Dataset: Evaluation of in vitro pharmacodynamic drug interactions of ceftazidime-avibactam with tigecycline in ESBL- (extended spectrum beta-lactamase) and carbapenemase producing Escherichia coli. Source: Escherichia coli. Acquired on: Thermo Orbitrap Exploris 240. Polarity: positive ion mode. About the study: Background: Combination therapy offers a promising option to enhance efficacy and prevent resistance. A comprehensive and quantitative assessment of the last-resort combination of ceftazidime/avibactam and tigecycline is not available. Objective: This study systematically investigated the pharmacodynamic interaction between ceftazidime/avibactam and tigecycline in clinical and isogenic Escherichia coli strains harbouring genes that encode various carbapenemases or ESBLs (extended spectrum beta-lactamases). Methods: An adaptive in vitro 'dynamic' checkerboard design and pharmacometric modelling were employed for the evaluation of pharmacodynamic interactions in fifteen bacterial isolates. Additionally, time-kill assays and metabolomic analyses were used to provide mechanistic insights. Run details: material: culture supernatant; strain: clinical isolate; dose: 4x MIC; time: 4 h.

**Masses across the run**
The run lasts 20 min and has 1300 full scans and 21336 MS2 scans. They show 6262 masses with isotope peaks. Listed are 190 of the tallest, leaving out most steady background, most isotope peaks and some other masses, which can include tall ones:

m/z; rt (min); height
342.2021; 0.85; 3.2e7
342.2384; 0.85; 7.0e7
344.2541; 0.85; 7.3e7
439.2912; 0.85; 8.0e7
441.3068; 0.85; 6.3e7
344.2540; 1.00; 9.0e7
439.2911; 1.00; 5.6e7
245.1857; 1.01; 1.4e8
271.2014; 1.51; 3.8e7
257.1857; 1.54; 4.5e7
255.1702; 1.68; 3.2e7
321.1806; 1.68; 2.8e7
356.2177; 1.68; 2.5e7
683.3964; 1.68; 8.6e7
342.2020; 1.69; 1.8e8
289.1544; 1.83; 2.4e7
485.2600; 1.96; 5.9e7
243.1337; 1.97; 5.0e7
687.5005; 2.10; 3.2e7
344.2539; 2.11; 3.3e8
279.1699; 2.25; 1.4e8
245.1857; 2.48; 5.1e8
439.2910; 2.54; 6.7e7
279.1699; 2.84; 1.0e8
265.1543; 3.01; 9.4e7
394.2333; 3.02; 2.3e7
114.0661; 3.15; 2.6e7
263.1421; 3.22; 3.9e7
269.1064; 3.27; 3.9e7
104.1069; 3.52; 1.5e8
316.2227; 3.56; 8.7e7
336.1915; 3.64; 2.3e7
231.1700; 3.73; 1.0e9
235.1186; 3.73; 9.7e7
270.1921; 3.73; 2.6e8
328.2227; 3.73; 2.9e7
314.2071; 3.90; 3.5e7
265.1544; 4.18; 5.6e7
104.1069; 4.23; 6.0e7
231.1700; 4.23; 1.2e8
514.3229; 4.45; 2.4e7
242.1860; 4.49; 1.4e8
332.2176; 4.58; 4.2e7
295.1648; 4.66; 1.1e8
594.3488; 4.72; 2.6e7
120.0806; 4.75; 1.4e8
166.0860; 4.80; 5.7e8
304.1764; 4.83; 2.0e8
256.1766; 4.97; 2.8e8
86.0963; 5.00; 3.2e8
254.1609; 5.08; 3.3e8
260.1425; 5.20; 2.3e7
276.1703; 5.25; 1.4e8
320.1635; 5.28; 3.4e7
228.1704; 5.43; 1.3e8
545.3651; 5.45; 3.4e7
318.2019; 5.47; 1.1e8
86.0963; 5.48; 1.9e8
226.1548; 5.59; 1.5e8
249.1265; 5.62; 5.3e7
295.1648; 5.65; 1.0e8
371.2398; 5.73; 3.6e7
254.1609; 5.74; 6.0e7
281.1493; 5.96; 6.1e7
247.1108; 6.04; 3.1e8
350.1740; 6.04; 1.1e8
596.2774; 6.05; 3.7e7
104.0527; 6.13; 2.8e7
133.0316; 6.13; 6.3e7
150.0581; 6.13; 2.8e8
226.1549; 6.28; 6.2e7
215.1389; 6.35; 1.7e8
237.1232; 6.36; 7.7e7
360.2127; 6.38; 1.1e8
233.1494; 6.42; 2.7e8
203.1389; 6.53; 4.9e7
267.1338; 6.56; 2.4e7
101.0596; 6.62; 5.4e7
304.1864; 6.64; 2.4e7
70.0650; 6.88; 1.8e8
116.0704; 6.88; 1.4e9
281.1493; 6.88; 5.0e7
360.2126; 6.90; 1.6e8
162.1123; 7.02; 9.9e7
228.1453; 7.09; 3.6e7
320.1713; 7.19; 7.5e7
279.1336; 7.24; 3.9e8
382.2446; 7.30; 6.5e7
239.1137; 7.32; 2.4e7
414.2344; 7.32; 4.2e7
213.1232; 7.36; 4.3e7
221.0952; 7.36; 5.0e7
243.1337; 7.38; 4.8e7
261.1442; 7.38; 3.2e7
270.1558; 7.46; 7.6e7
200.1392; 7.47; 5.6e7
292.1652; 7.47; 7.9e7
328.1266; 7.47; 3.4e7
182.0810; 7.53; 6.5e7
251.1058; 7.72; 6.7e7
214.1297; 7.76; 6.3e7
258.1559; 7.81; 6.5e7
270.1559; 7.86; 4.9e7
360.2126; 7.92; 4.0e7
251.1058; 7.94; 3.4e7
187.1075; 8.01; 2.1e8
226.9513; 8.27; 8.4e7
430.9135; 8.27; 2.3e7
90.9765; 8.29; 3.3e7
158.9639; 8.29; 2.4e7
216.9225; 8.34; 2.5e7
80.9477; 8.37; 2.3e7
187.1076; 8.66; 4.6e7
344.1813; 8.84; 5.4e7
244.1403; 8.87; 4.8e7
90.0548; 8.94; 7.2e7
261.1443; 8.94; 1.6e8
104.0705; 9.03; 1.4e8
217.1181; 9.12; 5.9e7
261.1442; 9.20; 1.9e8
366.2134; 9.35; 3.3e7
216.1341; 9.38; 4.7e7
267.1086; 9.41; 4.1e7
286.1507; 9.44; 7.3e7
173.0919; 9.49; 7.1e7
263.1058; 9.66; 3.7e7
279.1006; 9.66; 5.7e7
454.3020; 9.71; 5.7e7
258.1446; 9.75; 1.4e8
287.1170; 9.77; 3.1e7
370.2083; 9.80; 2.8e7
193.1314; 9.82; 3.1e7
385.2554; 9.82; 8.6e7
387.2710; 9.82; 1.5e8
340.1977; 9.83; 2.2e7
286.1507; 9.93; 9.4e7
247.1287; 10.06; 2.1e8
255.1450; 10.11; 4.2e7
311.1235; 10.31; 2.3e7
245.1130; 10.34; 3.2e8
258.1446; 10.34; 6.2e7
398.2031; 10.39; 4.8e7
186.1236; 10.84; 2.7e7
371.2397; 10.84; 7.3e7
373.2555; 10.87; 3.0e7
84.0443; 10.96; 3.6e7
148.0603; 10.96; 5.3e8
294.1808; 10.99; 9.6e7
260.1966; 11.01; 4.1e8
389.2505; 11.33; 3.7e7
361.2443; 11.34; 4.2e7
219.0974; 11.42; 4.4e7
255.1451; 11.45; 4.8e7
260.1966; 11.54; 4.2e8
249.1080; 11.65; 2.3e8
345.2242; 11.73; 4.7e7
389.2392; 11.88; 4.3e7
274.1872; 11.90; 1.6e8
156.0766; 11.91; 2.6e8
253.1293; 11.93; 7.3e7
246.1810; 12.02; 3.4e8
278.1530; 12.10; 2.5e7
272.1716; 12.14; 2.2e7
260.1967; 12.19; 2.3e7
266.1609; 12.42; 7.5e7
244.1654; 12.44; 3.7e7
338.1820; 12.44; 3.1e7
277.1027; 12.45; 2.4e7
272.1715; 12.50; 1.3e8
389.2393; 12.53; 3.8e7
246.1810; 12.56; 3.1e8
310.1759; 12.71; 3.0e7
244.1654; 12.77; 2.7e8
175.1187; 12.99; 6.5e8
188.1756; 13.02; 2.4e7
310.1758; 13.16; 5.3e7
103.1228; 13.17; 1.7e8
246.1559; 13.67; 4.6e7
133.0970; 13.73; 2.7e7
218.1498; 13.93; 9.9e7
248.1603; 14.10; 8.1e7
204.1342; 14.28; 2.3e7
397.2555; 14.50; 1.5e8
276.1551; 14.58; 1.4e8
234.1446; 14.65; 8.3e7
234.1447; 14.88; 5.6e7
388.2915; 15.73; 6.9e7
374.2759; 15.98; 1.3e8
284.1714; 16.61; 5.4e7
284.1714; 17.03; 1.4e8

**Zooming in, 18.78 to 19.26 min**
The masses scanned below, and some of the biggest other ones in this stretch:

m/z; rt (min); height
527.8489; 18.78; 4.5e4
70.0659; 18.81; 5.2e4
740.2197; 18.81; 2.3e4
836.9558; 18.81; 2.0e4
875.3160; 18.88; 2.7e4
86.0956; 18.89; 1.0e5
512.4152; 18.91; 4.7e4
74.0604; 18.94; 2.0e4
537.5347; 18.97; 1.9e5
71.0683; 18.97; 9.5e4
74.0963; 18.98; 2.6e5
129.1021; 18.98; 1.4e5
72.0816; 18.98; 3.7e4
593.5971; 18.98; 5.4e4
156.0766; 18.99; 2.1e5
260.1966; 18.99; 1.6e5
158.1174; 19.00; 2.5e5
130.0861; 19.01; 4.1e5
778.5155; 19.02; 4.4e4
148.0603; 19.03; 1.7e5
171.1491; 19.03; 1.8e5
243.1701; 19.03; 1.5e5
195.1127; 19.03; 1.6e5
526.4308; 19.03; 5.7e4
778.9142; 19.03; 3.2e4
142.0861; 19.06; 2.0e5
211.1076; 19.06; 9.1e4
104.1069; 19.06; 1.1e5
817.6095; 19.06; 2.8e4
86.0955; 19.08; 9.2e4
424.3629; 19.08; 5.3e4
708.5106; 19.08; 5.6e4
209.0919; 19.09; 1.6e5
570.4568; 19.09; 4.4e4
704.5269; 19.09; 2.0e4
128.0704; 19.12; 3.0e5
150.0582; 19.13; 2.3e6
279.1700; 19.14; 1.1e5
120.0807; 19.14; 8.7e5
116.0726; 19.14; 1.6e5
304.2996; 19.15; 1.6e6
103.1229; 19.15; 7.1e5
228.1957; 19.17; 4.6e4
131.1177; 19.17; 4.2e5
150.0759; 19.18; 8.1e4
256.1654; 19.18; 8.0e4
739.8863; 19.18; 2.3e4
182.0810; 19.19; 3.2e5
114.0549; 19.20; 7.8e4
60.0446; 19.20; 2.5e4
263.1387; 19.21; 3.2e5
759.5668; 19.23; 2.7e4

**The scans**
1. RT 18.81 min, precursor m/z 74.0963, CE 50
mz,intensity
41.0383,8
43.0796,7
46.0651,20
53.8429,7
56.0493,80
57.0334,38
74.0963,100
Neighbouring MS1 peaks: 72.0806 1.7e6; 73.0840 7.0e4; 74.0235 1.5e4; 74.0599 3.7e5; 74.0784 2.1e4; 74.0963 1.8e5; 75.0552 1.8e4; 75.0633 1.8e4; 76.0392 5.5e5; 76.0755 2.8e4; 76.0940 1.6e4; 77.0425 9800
Best ion formula, uncertain: C4H12N+. The spectrum may be mixed.

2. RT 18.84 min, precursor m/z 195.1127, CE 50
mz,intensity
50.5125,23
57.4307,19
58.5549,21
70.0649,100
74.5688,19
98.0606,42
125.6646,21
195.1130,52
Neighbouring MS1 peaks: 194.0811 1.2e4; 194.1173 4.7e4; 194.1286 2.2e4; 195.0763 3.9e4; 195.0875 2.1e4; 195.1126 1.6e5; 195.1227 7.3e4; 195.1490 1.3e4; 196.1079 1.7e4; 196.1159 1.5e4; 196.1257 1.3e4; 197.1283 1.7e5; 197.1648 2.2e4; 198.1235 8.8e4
C10H15N2O2+; most likely C10H14N2O2 as [M+H]+. No structure assigned. Confidence 0.85.
Annotated peaks: 195.1130 C10H15N2O2+ precursor | 98.0606 C5H8NO+ (C5H7NO lost) | 70.0649 C4H8N+ (C6H7NO2 lost)
Structure candidates for C10H14N2O2 [M+H]+, most likely first: O=C1C2CCCN2C(=O)C2CCCN12 58% | not listed 42%

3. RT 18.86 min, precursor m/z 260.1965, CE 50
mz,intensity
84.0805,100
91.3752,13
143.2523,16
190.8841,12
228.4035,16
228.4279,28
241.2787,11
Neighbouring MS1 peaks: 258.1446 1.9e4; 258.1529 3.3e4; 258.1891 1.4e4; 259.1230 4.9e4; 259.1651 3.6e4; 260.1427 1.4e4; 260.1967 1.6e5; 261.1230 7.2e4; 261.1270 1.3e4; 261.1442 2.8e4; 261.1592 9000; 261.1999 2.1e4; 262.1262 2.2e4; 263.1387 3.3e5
Best ion formula, uncertain: C12H26N3O3+. Confidence 0.79. Class: Carboxylic acids and derivatives.
Annotated peaks: 84.0805 C5H10N+ (C7H16N2O3 lost)

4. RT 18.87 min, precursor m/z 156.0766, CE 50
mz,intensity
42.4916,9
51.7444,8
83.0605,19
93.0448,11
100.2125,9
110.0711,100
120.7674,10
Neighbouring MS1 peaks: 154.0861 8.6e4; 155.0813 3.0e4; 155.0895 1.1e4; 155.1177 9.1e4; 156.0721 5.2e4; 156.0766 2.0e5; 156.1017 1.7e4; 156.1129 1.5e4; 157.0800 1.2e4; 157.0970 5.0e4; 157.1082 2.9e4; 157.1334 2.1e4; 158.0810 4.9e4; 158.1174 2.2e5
Likely histidine, NC(Cc1c[nH]cn1)C(=O)O (C6H9N3O2, [M+H]+). Confidence 0.78. Class: Carboxylic acids and derivatives.
Annotated peaks: 110.0711 C5H8N3+ histidine immonium | 93.0448 C5H5N2+ (CH5NO2 lost) | 83.0605 C4H7N2+ from *Cc1c[nH]cn1
Structure candidates for C6H9N3O2 [M+H]+, most likely first: histidine, NC(Cc1c[nH]cn1)C(=O)O 78% | not listed 22%

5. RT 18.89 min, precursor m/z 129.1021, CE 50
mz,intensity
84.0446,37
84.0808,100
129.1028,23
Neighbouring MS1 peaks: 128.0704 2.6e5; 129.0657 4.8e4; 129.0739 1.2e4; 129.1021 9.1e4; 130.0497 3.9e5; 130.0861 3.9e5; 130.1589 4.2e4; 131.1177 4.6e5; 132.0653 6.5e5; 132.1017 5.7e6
C6H13N2O+; most likely C6H12N2O as [M+H]+. No structure assigned. Confidence 0.70.
Annotated peaks: 129.1028 C6H13N2O+ precursor | 84.0808 C5H10N+ (CH3NO lost) | 84.0446 C4H6NO+ (C2H7N lost)

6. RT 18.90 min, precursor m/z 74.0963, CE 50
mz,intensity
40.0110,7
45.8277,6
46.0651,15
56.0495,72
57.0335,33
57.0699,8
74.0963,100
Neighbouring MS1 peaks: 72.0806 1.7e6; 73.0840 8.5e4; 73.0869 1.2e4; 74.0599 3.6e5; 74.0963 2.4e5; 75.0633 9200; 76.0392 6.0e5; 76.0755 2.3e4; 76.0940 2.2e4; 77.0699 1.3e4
C4H12N+; most likely C4H11N as [M+H]+. No structure assigned. The spectrum may be mixed.

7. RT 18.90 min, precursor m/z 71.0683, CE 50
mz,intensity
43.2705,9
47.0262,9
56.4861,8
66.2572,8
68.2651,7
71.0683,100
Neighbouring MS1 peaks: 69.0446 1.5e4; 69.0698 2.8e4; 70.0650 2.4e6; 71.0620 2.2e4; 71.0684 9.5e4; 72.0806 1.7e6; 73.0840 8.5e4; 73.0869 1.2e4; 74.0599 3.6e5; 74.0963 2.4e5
Ion formula C4H8N+; adduct and structure open. What was isolated is the M+1 isotope of that ion.

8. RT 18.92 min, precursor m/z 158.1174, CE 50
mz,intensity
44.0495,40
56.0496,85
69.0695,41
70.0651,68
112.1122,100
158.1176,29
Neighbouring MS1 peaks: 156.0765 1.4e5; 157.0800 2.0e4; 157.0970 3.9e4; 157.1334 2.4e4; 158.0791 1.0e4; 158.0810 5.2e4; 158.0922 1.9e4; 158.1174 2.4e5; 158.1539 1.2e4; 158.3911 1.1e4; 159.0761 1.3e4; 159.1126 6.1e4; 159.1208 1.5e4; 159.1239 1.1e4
C8H16NO2+; most likely C8H15NO2 as [M+H]+. No structure assigned. Confidence 0.85. Class: Carboxylic acids and derivatives.
Annotated peaks: 158.1176 C8H16NO2+ precursor | 112.1122 C7H14N+ (CH2O2 lost) | 70.0651 C4H8N+ (C4H8O2 lost) | 69.0695 C5H9+ (C3H7NO2 lost) | 56.0496 C3H6N+ (C5H10O2 lost) | 44.0495 C2H6N+ (C6H10O2 lost)
Structure candidates for C8H15NO2 [M+H]+, most likely first: 2-(ethenylamino)-4-methylpentanoic acid, C=CNC(CC(C)C)C(=O)O 19% | 2-methyl-4-(2-methylpropyl)-1,3-oxazolidin-5-one, CC(C)CC1NC(C)OC1=O 9% | 2-(pentylideneamino)propanoic acid, CCCCC=NC(C)C(=O)O 6% | C=CNC(C(=O)O)C(C)CC (in silico) 5% | not listed 61%

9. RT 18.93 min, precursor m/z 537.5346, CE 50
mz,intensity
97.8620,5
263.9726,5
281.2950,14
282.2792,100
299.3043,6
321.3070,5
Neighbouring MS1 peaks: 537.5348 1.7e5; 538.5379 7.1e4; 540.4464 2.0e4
C34H69N2O2+; most likely C34H68N2O2 as [M+H]+. No structure assigned. Confidence 0.97. Class: Fatty Acyls.
Annotated peaks: 282.2792 C18H36NO+ | 281.2950 C18H37N2+
Structure candidates for C34H68N2O2 [M+H]+, most likely first: N-[2-(hexadecanoylamino)ethyl]hexadecanamide, CCCCCCCCCCCCCCCC(=O)NCCNC(=O)CCCCCCCCCCCCCCC 55% | 2-hexyl-N-[2-(2-hexyldecanoylamino)ethyl]decanamide, CCCCCCCCC(CCCCCC)C(=O)NCCNC(=O)C(CCCCCC)CCCCCCCC 4% | not listed 41%

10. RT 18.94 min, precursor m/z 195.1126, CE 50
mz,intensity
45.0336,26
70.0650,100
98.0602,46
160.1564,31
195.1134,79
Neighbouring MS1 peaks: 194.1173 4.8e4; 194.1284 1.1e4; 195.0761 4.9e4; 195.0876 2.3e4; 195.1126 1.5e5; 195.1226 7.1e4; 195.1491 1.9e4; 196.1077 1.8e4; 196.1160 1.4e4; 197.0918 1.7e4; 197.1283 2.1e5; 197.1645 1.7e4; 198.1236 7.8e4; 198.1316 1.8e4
C10H15N2O2+; most likely C10H14N2O2 as [M+H]+. No structure assigned. Confidence 0.91.
Annotated peaks: 195.1134 C10H15N2O2+ precursor | 98.0602 C5H8NO+ (C5H7NO lost) | 70.0650 C4H8N+ (C6H7NO2 lost) | 45.0336 C2H5O+ (C8H10N2O lost)
Structure candidates for C10H14N2O2 [M+H]+, most likely first: O=C1C2CCCN2C(=O)C2CCCN12 44% | CC1=CCN(N2CCC(C)C2=O)C1=O (in silico) 3% | not listed 53%

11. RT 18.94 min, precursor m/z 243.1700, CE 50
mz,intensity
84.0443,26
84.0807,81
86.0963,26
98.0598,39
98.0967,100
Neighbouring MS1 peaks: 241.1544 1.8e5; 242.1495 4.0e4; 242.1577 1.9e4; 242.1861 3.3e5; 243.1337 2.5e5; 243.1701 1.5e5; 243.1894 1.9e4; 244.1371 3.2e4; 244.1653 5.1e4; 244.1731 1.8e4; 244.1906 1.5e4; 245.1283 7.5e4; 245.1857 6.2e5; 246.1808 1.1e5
Ion formula C12H23N2O3+; adduct and structure open. Confidence 0.96.
Annotated peaks: 98.0967 C6H12N+ (C6H11NO3 lost) | 98.0598 C5H8NO+ (C7H15NO2 lost) | 86.0963 C5H12N+ (C7H11NO3 lost) | 84.0807 C5H10N+ (C7H13NO3 lost) | 84.0443 C4H6NO+ (C8H17NO2 lost)

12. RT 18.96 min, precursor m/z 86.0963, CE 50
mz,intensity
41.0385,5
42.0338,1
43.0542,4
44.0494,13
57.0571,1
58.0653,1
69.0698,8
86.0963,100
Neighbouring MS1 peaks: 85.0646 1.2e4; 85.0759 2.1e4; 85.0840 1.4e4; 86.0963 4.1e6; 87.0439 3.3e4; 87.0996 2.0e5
Ion formula C5H12N+; adduct and structure open. Possibly formed in the source. Confidence 1.00.
Annotated peaks: 86.0963 C5H12N+ precursor | 69.0698 C5H9+ (NH3 lost) | 58.0653 C3H8N+ (C2H4 lost) | 44.0494 C2H6N+ (C3H6 lost) | 43.0542 C3H7+ (C2H5N lost) | 42.0338 C2H4N+ (C3H8 lost) | 41.0385 C3H5+ (C2H7N lost)

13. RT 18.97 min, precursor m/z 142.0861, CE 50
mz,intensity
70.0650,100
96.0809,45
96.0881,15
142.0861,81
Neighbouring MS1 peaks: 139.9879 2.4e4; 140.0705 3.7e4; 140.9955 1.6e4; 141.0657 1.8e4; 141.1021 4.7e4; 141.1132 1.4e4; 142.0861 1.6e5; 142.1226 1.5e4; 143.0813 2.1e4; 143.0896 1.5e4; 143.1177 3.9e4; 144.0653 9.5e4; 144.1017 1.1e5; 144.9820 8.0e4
Ion formula C7H12NO2+; adduct and structure open. Confidence 0.99.
Annotated peaks: 142.0861 C7H12NO2+ precursor | 96.0809 C6H10N+ (CH2O2 lost) | 70.0650 C4H8N+ (C3H4O2 lost)

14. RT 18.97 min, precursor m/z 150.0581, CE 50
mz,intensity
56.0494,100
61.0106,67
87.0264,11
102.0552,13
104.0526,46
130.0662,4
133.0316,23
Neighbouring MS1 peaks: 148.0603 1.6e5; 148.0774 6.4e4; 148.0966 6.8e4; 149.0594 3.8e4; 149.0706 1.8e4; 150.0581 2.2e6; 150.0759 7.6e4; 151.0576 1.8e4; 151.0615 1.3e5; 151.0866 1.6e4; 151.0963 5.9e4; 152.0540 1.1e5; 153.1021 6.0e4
[M+H]+, C5H11NO2S, CSCCC(N)C(=O)O, Methionine [level 2]. Belongs to Organic acids and derivatives / Carboxylic acids and derivatives.
Annotated peaks: 133.0316 C5H9O2S+ (NH3 lost) | 104.0526 C4H10NS+ (CH2O2 lost) | 102.0552 C4H8NO2+ (CH4S lost) | 87.0264 C4H7S+ (CH5NO2 lost) | 61.0106 C2H5S+ (C3H7NO2 lost) | 56.0494 C3H6N+ (C2H6O2S lost)

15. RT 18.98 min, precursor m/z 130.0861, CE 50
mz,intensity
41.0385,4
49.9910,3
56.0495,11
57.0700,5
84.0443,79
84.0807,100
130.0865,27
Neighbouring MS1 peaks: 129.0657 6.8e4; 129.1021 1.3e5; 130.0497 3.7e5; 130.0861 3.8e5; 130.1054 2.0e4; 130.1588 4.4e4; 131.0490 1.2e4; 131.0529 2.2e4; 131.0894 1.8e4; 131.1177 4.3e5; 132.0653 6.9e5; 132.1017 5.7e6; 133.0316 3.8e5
C6H12NO2+; most likely C6H11NO2 as [M+H]+. No structure assigned. Confidence 0.99. Class: Carboxylic acids and derivatives.
Annotated peaks: 130.0865 C6H12NO2+ precursor | 84.0807 C5H10N+ (CH2O2 lost) | 84.0443 C4H6NO+ (C2H6O lost) | 57.0700 C4H9+ (C2H3NO2 lost) | 56.0495 C3H6N+ (C3H6O2 lost) | 41.0385 C3H5+ (C3H7NO2 lost)
Structure candidates for C6H11NO2 [M+H]+, most likely first: Pipecolic acid, O=C(O)C1CCCCN1 35% | not listed 65%

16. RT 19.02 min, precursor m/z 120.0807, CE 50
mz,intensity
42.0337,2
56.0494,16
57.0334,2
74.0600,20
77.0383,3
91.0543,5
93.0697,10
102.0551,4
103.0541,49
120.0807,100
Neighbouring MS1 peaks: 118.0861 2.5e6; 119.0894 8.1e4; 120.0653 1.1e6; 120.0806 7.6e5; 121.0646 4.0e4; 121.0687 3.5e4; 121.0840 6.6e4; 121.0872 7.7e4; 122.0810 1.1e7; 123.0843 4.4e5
Ion formula C8H10N+; adduct and structure open. Possibly formed in the source. Confidence 1.00.
Annotated peaks: 120.0807 C8H10N+ precursor | 103.0541 C8H7+ (NH3 lost) | 93.0697 C7H9+ (HCN lost) | 91.0543 C7H7+ (CH3N lost) | 77.0383 C6H5+ (C2H5N lost) | 56.0494 C3H6N+ (C5H4 lost) | 42.0337 C2H4N+ (C6H6 lost)

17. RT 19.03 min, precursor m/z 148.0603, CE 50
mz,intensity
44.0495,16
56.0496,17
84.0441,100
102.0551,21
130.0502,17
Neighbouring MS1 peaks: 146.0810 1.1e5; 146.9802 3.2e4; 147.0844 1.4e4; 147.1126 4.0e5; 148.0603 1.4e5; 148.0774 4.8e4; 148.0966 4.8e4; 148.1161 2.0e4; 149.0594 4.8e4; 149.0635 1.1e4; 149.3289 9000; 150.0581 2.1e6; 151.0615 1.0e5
Best structure, with high confidence: glutamic acid, NC(CCC(=O)O)C(=O)O (C5H9NO4, [M+H]+). Confidence 0.92. Class: Carboxylic acids and derivatives.
Annotated peaks: 130.0502 C5H8NO3+ (H2O lost) | 102.0551 C4H8NO2+ (CH2O2 lost) | 84.0441 C4H6NO+ (CH2O2 + H2O lost) | 56.0496 C3H6N+ (C2H4O4 lost) | 44.0495 C2H6N+ (C3H4O4 lost)
Structure candidates for C5H9NO4 [M+H]+, most likely first: glutamic acid, NC(CCC(=O)O)C(=O)O 92% | not listed 8%

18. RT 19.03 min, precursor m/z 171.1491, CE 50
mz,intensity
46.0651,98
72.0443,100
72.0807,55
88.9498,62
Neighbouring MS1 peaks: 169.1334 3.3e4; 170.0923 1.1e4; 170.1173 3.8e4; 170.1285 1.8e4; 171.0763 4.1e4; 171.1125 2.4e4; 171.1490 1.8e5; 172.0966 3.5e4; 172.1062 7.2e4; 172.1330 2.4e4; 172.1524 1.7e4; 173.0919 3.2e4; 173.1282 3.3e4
Ion formula C9H19N2O+; adduct and structure open. Confidence 0.97.
Annotated peaks: 72.0807 C4H10N+ (C5H9NO lost) | 72.0443 C3H6NO+ (C6H13N lost) | 46.0651 C2H8N+ (C7H11NO lost)

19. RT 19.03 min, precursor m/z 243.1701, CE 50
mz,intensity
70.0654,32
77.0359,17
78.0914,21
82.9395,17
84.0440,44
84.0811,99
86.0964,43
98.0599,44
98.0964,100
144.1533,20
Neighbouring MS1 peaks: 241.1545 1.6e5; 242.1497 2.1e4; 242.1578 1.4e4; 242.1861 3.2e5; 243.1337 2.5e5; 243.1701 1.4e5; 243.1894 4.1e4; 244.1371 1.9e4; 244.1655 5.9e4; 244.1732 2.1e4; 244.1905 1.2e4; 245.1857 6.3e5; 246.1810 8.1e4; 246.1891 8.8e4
Ion formula C12H23N2O3+; adduct and structure open. Confidence 0.96.
Annotated peaks: 98.0964 C6H12N+ (C6H11NO3 lost) | 98.0599 C5H8NO+ (C7H15NO2 lost) | 86.0964 C5H12N+ (C7H11NO3 lost) | 84.0811 C5H10N+ (C7H13NO3 lost) | 84.0440 C4H6NO+ (C8H17NO2 lost) | 70.0654 C4H8N+ (C8H15NO3 lost)

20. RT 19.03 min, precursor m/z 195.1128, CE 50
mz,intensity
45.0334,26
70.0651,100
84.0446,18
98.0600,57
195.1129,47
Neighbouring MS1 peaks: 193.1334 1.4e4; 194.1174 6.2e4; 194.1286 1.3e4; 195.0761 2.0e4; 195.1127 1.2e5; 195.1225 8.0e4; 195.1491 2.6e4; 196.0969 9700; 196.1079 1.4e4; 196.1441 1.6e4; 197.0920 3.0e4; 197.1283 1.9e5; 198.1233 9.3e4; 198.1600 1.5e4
Ion formula C10H15N2O2+; adduct and structure open. Confidence 1.00.
Annotated peaks: 195.1129 C10H15N2O2+ precursor | 98.0600 C5H8NO+ (C5H7NO lost) | 84.0446 C4H6NO+ (C6H9NO lost) | 70.0651 C4H8N+ (C6H7NO2 lost) | 45.0334 C2H5O+ (C8H10N2O lost)

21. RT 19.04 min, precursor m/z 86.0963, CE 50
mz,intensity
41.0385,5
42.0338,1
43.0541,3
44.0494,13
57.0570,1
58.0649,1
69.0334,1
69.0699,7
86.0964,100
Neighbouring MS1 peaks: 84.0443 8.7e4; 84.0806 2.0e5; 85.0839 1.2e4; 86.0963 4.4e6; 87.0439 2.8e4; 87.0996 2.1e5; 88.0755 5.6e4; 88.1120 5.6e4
Ion formula C5H12N+; adduct and structure open. Possibly formed in the source. Confidence 1.00.
Annotated peaks: 86.0964 C5H12N+ precursor | 69.0699 C5H9+ (NH3 lost) | 58.0649 C3H8N+ (C2H4 lost) | 44.0494 C2H6N+ (C3H6 lost) | 43.0541 C3H7+ (C2H5N lost) | 41.0385 C3H5+ (C2H7N lost)

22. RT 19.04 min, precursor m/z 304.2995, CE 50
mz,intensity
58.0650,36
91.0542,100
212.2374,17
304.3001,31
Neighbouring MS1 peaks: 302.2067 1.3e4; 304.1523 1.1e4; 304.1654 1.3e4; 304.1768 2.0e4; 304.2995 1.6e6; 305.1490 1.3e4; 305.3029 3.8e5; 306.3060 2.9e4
Benzododecinium, CCCCCCCCCCCC[N+](C)(C)Cc1ccccc1 or a close isomer (C21H38N, [M]+). Confidence 0.97. Class: Benzene and substituted derivatives.
Annotated peaks: 304.3001 C21H38N+ precursor | 212.2374 C14H30N+ (C7H8 lost) | 91.0542 C7H7+ | 58.0650 C3H8N+

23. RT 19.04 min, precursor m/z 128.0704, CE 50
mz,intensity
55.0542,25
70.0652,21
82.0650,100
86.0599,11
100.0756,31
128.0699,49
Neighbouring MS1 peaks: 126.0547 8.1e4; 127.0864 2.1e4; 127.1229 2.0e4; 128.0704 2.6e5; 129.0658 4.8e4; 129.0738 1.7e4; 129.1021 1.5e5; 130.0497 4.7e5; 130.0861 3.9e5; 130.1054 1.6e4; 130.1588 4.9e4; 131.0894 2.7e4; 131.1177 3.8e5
C6H10NO2+; most likely C6H9NO2 as [M+H]+. No structure assigned. Confidence 0.79. Class: Carboxylic acids and derivatives.
Annotated peaks: 128.0699 C6H10NO2+ precursor | 100.0756 C5H10NO+ (CO lost) | 86.0599 C4H8NO+ (C2H2O lost) | 82.0650 C5H8N+ (CH2O2 lost) | 70.0652 C4H8N+ (C2H2O2 lost) | 55.0542 C4H7+ (C2H3NO2 lost)

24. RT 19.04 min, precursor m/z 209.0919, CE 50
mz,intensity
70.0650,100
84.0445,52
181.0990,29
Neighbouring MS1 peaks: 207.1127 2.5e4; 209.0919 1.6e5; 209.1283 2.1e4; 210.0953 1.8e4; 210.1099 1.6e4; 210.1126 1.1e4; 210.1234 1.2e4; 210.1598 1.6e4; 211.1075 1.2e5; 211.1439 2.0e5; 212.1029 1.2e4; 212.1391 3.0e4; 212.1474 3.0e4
Ion formula C10H13N2O3+; adduct and structure open. Confidence 1.00. Class: Carboxylic acids and derivatives.
Annotated peaks: 84.0445 C4H6NO+ (C6H7NO2 lost) | 70.0650 C4H8N+ (C6H5NO3 lost)
Structure candidates, most likely first: 1,7-diazatricyclo[7.3.0.03,7]dodecane-2,6,8-trione, O=C1C2CCC(=O)N2C(=O)C2CCCN12 as [M+H]+ 21% | Cyclo(Pro-Glu), O=C(O)CCC1NC(=O)C2CCCN2C1=O as [M+H-H2O]+ 10% | PyroGlu-Pro, O=C1CCC(C(=O)N2CCCC2C(=O)O)N1 as [M+H-H2O]+ 6% | not listed 63%

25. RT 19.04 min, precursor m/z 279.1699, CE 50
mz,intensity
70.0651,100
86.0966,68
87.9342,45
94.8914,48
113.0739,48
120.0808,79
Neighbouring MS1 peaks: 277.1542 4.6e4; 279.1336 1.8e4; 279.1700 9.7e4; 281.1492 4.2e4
C15H23N2O3+; most likely C15H22N2O3 as [M+H]+. No structure assigned. Confidence 0.94. Class: Carboxylic acids and derivatives.
Annotated peaks: 120.0808 C8H10N+ (C7H13NO3 lost) | 86.0966 C5H12N+ (C10H11NO3 lost) | 70.0651 C4H8N+
Structure candidates for C15H22N2O3 [M+H]+, most likely first: H-Leu-Phe-OH, CC(C)CC(N)C(=O)NC(Cc1ccccc1)C(=O)O 4% | H-Ile-Phe, CCC(C)C(N)C(=O)NC(Cc1ccccc1)C(=O)O 4% | Phenylalanylisoleucine, CCC(C)C(NC(=O)C(N)Cc1ccccc1)C(=O)O 4% | H-Phe-Leu-OH, CC(C)CC(NC(=O)C(N)Cc1ccccc1)C(=O)O 4% | not listed 84%

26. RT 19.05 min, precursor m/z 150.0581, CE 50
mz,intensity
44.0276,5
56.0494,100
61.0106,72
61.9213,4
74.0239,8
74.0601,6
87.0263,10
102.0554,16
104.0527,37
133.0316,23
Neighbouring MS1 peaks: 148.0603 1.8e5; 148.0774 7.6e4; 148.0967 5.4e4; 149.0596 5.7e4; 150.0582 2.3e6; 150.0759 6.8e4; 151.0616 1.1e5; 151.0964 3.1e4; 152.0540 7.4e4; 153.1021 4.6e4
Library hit: Methionine; C5H11NO2S; [M+H]+; CSCCC(N)C(=O)O. Belongs to Organic acids and derivatives > Carboxylic acids and derivatives.
Annotated peaks: 133.0316 C5H9O2S+ (NH3 lost) | 104.0527 C4H10NS+ (CH2O2 lost) | 102.0554 C4H8NO2+ (CH4S lost) | 87.0263 C4H7S+ (CH5NO2 lost) | 74.0601 C3H8NO+ (C2H4OS lost) | 74.0239 C2H4NO2+ (C3H8S lost) | 61.0106 C2H5S+ (C3H7NO2 lost) | 56.0494 C3H6N+ (C2H6O2S lost)

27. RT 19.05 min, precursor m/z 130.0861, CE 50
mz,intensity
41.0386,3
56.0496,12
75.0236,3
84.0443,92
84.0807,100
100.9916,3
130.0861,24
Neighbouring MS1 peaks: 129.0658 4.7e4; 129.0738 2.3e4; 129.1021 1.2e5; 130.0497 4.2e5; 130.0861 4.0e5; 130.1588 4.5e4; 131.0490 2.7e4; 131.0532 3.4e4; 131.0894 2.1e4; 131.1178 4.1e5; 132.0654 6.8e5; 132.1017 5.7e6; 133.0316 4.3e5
C6H12NO2+; most likely C6H11NO2 as [M+H]+. No structure assigned. Confidence 0.99. Class: Carboxylic acids and derivatives.
Annotated peaks: 130.0861 C6H12NO2+ precursor | 84.0807 C5H10N+ (CH2O2 lost) | 84.0443 C4H6NO+ (C2H6O lost) | 56.0496 C3H6N+ (C3H6O2 lost)
Structure candidates for C6H11NO2 [M+H]+, most likely first: Pipecolic acid, O=C(O)C1CCCCN1 35% | not listed 65%

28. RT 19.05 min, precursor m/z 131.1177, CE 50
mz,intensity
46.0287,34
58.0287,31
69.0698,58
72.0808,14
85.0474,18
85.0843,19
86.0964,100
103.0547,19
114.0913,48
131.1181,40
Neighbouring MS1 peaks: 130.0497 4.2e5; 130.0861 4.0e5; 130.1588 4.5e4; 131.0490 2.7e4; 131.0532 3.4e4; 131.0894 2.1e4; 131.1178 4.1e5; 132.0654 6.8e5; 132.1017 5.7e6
C6H15N2O+; most likely C6H14N2O as [M+H]+. No structure assigned. Confidence 0.97. Class: Carboxylic acids and derivatives.
Annotated peaks: 131.1181 C6H15N2O+ precursor | 114.0913 C6H12NO+ (NH3 lost) | 86.0964 C5H12N+ (CH3NO lost) | 72.0808 C4H10N+ (C2H5NO lost) | 69.0698 C5H9+ (CH6N2O lost) | 58.0287 C2H4NO+ (C4H11N lost) | 46.0287 CH4NO+ (C5H11N lost)
Structure candidates for C6H14N2O [M+H]+, most likely first: N-(5-aminopentyl)formamide, NCCCCCNC=O 45% | not listed 55%

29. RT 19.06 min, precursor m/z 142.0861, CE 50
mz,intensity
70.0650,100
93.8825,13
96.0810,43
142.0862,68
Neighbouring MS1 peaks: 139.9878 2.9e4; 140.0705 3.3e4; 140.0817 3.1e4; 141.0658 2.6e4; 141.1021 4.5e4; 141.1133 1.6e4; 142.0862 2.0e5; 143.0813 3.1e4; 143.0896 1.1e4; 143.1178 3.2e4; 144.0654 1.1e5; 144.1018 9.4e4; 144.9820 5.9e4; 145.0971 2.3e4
Ion formula C7H12NO2+; adduct and structure open. Confidence 0.99.
Annotated peaks: 142.0862 C7H12NO2+ precursor | 96.0810 C6H10N+ (CH2O2 lost) | 70.0650 C4H8N+ (C3H4O2 lost)

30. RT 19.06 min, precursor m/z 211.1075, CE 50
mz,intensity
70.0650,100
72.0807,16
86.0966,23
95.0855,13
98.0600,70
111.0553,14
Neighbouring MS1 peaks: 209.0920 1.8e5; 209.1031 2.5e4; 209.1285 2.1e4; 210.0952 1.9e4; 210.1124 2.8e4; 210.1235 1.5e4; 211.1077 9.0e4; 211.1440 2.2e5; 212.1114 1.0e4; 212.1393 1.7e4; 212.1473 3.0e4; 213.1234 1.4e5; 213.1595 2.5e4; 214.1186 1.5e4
Ion formula C10H15N2O3+; adduct and structure open. Confidence 0.99.
Annotated peaks: 111.0553 C5H7N2O+ (C5H8O2 lost) | 98.0600 C5H8NO+ (C5H7NO2 lost) | 95.0855 C7H11+ (C3H4N2O3 lost) | 86.0966 C5H12N+ (C5H3NO3 lost) | 72.0807 C4H10N+ (C6H5NO3 lost) | 70.0650 C4H8N+ (C6H7NO3 lost)
Structure candidates for C10H14N2O3 [M+H]+, most likely first: Cyclic-Pro-hyp, O=C1C2CC(O)CN2C(=O)C2CCCN12 11% | not listed 89%

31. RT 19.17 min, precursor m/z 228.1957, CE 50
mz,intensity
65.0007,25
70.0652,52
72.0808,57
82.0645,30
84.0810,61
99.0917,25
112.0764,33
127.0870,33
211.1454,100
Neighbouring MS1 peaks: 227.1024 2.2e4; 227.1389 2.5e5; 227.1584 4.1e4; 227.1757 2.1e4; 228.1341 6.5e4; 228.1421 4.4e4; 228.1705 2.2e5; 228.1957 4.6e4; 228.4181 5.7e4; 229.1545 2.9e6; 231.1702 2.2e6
C13H26NO2+; most likely C13H25NO2 as [M+H]+. No structure assigned. Confidence 0.86. The spectrum may be mixed.
Annotated peaks: 112.0764 C6H10NO+ (C7H16O lost) | 84.0810 C5H10N+ (C8H16O2 lost) | 82.0645 C5H8N+ (C8H18O2 lost) | 72.0808 C4H10N+ (C9H16O2 lost) | 70.0652 C4H8N+ (C9H18O2 lost)
Structure candidates for C13H25NO2 [M+H]+, most likely first: Cyprodenate, CN(C)CCOC(=O)CCC1CCCCC1 29% | not listed 71%

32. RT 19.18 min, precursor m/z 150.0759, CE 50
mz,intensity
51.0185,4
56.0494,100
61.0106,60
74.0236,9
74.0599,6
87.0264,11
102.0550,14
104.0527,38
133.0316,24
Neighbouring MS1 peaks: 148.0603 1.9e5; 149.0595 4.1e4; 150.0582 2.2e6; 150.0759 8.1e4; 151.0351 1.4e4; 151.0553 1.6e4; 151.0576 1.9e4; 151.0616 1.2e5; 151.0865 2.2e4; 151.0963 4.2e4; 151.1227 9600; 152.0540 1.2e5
C5H12NO4+; most likely C5H11NO4 as [M+H]+. No structure assigned. Much of the strong signal is not assigned to this ion. The spectrum may be mixed.

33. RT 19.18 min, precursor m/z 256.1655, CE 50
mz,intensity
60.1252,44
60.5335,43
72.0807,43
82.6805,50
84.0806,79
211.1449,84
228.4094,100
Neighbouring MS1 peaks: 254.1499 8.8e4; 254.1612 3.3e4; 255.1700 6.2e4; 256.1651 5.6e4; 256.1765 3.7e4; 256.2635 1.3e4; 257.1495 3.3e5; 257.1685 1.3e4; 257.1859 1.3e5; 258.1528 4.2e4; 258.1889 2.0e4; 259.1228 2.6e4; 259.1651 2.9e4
C12H22N3O3+; most likely C12H21N3O3 as [M+H]+. No structure assigned. Much of the strong signal is not assigned to this ion.

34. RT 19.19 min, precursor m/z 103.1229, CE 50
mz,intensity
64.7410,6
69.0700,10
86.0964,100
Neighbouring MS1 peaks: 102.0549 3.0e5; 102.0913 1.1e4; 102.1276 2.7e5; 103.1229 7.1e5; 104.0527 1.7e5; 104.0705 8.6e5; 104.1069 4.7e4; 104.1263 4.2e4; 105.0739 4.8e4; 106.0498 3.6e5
Best structure, with high confidence: Cadaverine, NCCCCCN (C5H14N2, [M+H]+). Confidence 0.91. Class: Organonitrogen compounds.
Annotated peaks: 86.0964 C5H12N+ (NH3 lost)
Structure candidates for C5H14N2 [M+H]+, most likely first: Cadaverine, NCCCCCN 91% | not listed 9%

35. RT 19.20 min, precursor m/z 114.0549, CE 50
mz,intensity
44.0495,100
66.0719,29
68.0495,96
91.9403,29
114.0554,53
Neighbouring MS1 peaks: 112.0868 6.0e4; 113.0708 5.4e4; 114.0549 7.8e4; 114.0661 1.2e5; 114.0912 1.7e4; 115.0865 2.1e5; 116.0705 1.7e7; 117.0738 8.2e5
C5H8NO2+; most likely C5H7NO2 as [M+H]+. No structure assigned. Confidence 0.72. Class: Carboxylic acids and derivatives. The spectrum may be mixed.
Annotated peaks: 114.0554 C5H8NO2+ precursor | 68.0495 C4H6N+ (CH2O2 lost) | 44.0495 C2H6N+ (C3H2O2 lost)
Structure candidates for C5H7NO2 [M+H]+, most likely first: 1-Pyrroline-5-carboxylic acid, O=C(O)C1CCC=N1 16% | Propargylglycine, C#CCC(N)C(=O)O 5% | Acetic acid, 2-(prop-2-ynylamino)-, C#CCNCC(=O)O 4% | not listed 75%

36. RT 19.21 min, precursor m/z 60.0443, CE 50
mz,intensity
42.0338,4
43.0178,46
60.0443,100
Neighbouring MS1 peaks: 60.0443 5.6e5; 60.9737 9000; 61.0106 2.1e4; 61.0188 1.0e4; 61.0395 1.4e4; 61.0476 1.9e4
Ion formula C2H6NO+; adduct and structure open. Confidence 1.00. Class: Carboximidic acids and derivatives. Possibly formed in the source.
Annotated peaks: 60.0443 C2H6NO+ precursor | 43.0178 C2H3O+ (NH3 lost) | 42.0338 C2H4N+ (H2O lost)

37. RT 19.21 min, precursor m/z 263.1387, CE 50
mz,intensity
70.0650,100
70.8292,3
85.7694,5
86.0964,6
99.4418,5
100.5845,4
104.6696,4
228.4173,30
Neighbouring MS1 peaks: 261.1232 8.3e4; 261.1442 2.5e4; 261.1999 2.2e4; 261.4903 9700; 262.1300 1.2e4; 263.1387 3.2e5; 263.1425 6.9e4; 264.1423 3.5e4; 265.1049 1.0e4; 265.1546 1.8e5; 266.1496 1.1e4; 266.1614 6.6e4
C14H19N2O3+; most likely C14H18N2O3 as [M+H]+. No structure assigned. Confidence 0.90.
Annotated peaks: 86.0964 C5H12N+ (C9H7NO3 lost) | 70.0650 C4H8N+ (C10H11NO3 lost)
Structure candidates for C14H18N2O3 [M+H]+, most likely first: Prolylyphenylalanine, O=C(O)C(Cc1ccccc1)NC(=O)C1CCCN1 30% | not listed 70%

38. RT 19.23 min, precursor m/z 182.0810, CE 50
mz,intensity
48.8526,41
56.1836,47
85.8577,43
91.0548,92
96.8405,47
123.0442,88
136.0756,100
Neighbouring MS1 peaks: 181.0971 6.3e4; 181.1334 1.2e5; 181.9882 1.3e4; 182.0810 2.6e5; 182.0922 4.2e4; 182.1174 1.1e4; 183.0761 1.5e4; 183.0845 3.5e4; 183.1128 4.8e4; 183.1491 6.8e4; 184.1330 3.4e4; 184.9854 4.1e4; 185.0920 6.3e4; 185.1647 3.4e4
Tentatively Tyrosine, NC(Cc1ccc(O)cc1)C(=O)O or a related isomer (C9H11NO3, [M+H]+). Confidence 0.53.
Annotated peaks: 136.0756 C8H10NO+ (CH2O2 lost) | 123.0442 C7H7O2+ (C2H5NO lost) | 91.0548 C7H7+ (C2H5NO3 lost)
Structure candidates for C9H11NO3 [M+H]+, most likely first: Tyrosine, NC(Cc1ccc(O)cc1)C(=O)O 43% | 3-Hydroxyphenylalanine, NC(Cc1cccc(O)c1)C(=O)O 10% | o-Tyrosine, NC(Cc1ccccc1O)C(=O)O 3% | not listed 44%

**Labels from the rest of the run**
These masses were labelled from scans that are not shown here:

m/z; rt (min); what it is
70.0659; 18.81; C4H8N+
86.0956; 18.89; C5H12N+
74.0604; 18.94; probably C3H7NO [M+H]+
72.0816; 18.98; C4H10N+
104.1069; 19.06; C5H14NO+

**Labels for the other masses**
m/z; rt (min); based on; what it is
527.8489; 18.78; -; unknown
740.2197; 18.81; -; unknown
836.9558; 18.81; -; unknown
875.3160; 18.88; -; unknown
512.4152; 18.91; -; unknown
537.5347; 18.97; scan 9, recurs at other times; probably C34H68N2O2 [M+H]+ (perhaps background, or a peak's tail)
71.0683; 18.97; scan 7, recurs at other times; perhaps an isotope peak of C4H8N+ (perhaps background, or a peak's tail)
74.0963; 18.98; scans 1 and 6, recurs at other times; probably C4H11N [M+H]+ (the spectrum may be mixed) (perhaps background, or a peak's tail)
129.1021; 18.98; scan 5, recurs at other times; probably C6H12N2O [M+H]+ (perhaps background, or a peak's tail)
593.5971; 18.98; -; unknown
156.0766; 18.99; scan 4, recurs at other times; likely histidine, C6H9N3O2 [M+H]+ (perhaps background, or a peak's tail)
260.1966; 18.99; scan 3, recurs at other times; tentatively C12H26N3O3+ (perhaps background, or a peak's tail)
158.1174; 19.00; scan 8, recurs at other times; probably C8H15NO2 [M+H]+ (perhaps background, or a peak's tail)
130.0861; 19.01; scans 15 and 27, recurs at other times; probably C6H11NO2 [M+H]+ (perhaps background, or a peak's tail)
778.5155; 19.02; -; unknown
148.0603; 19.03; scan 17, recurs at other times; glutamic acid, C5H9NO4 [M+H]+ (perhaps background, or a peak's tail)
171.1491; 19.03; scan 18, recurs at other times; C9H19N2O+ (perhaps background, or a peak's tail)
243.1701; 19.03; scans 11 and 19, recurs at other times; C12H23N2O3+ (perhaps background, or a peak's tail)
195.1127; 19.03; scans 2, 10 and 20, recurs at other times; probably C10H14N2O2 [M+H]+ (perhaps background, or a peak's tail)
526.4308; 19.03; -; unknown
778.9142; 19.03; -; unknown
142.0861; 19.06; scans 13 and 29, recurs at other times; C7H12NO2+ (perhaps background, or a peak's tail)
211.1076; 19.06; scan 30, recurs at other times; C10H15N2O3+ (perhaps background, or a peak's tail)
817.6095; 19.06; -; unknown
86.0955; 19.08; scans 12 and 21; C5H12N+
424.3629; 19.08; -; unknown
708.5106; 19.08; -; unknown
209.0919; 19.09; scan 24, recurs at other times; C10H13N2O3+ (perhaps background, or a peak's tail)
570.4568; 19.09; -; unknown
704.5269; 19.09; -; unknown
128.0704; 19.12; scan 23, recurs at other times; probably C6H9NO2 [M+H]+ (perhaps background, or a peak's tail)
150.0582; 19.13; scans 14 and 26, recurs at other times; putatively Methionine, C5H11NO2S [M+H]+ (perhaps background, or a peak's tail)
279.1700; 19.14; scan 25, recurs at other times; probably C15H22N2O3 [M+H]+ (perhaps background, or a peak's tail)
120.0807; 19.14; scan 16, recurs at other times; C8H10N+ (perhaps background, or a peak's tail)
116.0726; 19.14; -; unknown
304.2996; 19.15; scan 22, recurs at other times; Benzododecinium or an isomer, C21H38N [M]+, usually a lab contaminant (perhaps background, or a peak's tail)
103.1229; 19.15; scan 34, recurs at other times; Cadaverine, C5H14N2 [M+H]+ (perhaps background, or a peak's tail)
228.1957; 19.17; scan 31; probably C13H25NO2 [M+H]+ (the spectrum may be mixed)
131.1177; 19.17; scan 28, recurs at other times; probably C6H14N2O [M+H]+ (perhaps background, or a peak's tail)
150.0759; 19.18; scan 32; probably C5H11NO4 [M+H]+ (the spectrum may be mixed)
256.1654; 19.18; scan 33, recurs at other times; probably C12H21N3O3 [M+H]+ (the spectrum may be mixed) (perhaps background, or a peak's tail)
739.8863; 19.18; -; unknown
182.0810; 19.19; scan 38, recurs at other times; tentatively Tyrosine or an isomer, C9H11NO3 [M+H]+ (perhaps background, or a peak's tail)
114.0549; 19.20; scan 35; probably C5H7NO2 [M+H]+ (the spectrum may be mixed)
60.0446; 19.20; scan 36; C2H6NO+
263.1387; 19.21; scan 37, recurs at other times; probably C14H18N2O3 [M+H]+ (perhaps background, or a peak's tail)
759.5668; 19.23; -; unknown